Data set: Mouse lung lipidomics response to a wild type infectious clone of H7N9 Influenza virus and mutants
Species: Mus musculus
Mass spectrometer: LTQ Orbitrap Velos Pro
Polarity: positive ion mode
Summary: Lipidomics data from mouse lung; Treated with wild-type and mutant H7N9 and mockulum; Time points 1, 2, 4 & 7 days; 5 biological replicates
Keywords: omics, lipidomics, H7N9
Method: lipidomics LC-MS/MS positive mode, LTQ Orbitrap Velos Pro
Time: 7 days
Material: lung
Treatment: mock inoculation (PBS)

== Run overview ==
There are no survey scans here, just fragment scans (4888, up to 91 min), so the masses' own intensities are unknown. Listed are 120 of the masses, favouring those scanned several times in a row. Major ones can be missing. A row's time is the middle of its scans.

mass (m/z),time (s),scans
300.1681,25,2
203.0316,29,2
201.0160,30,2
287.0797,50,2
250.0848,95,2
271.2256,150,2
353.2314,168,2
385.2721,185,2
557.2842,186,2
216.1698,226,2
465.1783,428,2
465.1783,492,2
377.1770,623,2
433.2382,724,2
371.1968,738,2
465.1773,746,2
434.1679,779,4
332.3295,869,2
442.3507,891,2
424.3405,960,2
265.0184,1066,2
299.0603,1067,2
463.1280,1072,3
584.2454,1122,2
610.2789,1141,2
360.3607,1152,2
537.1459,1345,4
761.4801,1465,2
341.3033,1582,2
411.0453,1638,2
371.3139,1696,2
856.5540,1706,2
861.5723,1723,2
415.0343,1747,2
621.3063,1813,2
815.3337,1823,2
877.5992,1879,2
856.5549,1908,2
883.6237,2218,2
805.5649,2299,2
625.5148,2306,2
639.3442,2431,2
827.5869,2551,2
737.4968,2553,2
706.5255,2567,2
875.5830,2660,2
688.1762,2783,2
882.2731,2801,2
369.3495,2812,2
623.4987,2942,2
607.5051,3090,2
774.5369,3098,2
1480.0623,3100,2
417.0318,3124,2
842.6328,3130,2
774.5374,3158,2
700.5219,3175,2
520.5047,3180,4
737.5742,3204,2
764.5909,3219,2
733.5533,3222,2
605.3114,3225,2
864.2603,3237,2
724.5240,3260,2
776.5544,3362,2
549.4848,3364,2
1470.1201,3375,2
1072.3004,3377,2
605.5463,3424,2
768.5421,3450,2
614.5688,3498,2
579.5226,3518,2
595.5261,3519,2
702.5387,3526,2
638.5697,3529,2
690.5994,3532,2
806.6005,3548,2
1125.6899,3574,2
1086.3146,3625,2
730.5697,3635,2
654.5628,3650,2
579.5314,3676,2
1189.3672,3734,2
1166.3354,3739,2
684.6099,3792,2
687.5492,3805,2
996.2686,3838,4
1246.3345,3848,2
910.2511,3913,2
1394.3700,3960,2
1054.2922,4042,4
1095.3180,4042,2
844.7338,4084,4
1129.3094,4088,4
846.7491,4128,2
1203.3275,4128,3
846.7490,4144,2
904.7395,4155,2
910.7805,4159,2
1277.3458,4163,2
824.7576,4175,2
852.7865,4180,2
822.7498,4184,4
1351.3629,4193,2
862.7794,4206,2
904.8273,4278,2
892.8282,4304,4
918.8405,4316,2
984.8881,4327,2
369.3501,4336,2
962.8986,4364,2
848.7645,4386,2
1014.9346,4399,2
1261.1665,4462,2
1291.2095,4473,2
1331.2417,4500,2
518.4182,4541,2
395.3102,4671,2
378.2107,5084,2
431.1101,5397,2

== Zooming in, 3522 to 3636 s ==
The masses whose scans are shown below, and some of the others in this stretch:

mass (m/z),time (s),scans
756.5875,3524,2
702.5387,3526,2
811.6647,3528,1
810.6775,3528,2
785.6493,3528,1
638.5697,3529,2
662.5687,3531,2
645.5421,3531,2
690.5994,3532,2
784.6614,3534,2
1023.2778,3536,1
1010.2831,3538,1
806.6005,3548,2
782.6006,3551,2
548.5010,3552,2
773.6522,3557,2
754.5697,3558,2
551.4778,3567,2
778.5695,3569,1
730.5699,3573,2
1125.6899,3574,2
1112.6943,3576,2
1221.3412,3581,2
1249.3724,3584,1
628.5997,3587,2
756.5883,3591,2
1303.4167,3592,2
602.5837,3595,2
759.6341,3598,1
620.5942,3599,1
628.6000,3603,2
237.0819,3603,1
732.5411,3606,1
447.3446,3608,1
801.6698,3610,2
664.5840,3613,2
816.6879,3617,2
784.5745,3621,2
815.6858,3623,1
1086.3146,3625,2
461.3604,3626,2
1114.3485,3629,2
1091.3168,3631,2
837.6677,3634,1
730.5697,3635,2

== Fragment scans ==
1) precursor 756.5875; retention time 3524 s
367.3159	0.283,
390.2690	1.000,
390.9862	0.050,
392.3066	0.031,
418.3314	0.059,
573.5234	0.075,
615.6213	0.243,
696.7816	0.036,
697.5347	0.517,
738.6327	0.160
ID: The ion is C43H83NO7P+. A better scan would help confirm this.

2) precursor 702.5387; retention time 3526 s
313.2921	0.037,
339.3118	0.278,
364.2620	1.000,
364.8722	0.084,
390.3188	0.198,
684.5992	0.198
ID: Best ion formula, uncertain: C39H77NO7P+.
Peak assignments: m/z 364.2620 C25H34NO+

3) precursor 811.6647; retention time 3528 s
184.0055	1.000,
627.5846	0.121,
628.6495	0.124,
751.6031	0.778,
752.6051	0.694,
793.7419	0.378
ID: Probably SM 42:3;O2, C47H91N2O6P, as [M+H]+. A better scan would help confirm this.
Peak assignments: m/z 752.6051 C45H85O6P+• | m/z 627.5846 C46H75+

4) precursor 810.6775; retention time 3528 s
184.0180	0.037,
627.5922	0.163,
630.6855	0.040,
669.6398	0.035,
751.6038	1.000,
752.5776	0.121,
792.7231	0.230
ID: Probably HexCer 42:2;O2, C48H91NO8, as [M+H]+. A better scan would help confirm this.
Peak assignments: m/z 751.6038 C45H83O8+ (C3H9N lost)

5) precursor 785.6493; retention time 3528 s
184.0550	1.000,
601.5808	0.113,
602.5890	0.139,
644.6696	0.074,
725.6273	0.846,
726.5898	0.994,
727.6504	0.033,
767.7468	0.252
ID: Best ion formula, uncertain: C45H90N2O6P+.
Peak assignments: m/z 725.6273 C43H86N2O4P+ (C2H4O2 lost) | m/z 644.6696 C44H86NO+

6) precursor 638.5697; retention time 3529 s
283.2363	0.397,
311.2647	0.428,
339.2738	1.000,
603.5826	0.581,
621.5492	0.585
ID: The ion is C39H76NO5+. A better scan would help confirm this.

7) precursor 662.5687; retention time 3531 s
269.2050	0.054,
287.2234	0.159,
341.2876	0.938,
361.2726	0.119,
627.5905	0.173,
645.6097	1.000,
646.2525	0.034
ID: Best ion formula, uncertain: C41H76NO5+. Some main peaks are unassigned, so the spectrum may be mixed.

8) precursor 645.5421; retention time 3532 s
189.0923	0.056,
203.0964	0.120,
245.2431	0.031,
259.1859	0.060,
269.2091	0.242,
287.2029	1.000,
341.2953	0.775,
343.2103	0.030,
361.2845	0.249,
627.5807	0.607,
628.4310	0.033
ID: The ion is C41H73O5+. A better scan would help confirm this.

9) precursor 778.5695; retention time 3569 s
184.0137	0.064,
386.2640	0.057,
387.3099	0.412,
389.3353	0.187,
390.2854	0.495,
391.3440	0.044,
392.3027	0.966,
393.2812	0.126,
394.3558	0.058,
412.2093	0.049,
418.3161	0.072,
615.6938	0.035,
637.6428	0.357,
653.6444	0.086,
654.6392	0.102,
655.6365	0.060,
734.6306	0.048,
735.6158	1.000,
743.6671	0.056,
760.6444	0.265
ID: Best ion formula, uncertain: C45H81NO7P+. A better scan would help confirm this.

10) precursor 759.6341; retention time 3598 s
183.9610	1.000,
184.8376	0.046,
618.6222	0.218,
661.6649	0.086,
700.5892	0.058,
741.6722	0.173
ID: Best ion formula, uncertain: C43H88N2O6P+. Some main peaks are unassigned, so the spectrum may be mixed.

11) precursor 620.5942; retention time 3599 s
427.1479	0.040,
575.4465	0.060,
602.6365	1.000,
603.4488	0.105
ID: Best ion formula, uncertain: C40H78NO3+. This ion alone may not settle the call. Some main peaks are unassigned, so the spectrum may be mixed.

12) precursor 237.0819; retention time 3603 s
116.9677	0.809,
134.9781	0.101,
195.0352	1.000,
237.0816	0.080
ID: Likely inorganic or metal-containing ion.

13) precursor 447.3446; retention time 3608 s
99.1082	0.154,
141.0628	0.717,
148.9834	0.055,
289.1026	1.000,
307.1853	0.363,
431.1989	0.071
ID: Best ion formula, uncertain: C28H47O4+. Some main peaks are unassigned, so the spectrum may be mixed.

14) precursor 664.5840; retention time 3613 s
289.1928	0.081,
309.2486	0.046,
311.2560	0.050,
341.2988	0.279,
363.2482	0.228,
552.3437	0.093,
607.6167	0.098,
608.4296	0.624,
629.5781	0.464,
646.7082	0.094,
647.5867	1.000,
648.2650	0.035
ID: Best ion formula, uncertain: C41H78NO5+.

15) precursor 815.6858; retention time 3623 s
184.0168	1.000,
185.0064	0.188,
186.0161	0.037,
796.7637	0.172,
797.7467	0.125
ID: Best ion formula, uncertain: C47H94N2O6P+. The selected precursor is its M+2 isotope peak.

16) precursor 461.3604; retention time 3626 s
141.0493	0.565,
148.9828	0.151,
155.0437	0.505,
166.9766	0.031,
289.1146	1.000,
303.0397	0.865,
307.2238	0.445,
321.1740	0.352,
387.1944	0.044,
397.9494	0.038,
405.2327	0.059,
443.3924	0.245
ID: The ion is C29H49O4+. A better scan would help confirm this. Some main peaks are unassigned, so the spectrum may be mixed.

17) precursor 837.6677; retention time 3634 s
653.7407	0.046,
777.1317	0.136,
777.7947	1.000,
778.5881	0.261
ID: Best ion formula, uncertain: C47H93N2NaO6P+. The selected precursor is its M+2 isotope peak.

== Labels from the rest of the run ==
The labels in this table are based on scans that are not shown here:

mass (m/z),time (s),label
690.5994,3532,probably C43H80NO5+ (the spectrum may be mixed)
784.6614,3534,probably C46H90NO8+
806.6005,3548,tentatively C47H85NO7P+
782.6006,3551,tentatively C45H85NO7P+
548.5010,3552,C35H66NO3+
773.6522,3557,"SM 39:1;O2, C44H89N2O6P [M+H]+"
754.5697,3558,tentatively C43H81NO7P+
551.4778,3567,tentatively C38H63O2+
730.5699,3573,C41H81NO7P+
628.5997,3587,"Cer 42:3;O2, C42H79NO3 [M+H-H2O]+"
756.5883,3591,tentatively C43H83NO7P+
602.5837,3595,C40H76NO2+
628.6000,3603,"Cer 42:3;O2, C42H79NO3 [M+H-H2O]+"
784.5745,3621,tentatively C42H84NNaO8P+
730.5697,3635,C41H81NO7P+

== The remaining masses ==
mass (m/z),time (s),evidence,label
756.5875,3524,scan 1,probably C43H83NO7P+
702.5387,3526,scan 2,tentatively C39H77NO7P+
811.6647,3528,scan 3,"likely SM 42:3;O2, C47H91N2O6P [M+H]+"
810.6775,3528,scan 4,"likely HexCer 42:2;O2, C48H91NO8 [M+H]+"
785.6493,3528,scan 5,tentatively C45H90N2O6P+
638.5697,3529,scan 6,probably C39H76NO5+
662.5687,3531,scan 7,tentatively C41H76NO5+ (the spectrum may be mixed)
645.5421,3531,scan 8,probably C41H73O5+
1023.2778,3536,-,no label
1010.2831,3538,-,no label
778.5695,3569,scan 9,tentatively C45H81NO7P+
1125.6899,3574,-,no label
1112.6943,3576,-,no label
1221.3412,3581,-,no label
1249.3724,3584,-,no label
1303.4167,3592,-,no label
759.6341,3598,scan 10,tentatively C43H88N2O6P+ (the spectrum may be mixed)
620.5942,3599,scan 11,tentatively C40H78NO3+ (the spectrum may be mixed)
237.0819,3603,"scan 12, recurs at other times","probably an inorganic or metal-containing ion (perhaps background, or a peak's tail)"
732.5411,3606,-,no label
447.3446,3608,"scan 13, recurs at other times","tentatively C28H47O4+ (the spectrum may be mixed) (perhaps background, or a peak's tail)"
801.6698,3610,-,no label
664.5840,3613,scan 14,tentatively C41H78NO5+
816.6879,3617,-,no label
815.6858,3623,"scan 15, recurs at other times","perhaps an isotope peak of C47H94N2O6P+ (perhaps background, or a peak's tail)"
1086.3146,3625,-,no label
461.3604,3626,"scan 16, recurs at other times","probably C29H49O4+ (the spectrum may be mixed) (perhaps background, or a peak's tail)"
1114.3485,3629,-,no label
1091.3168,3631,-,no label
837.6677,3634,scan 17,perhaps an isotope peak of C47H93N2NaO6P+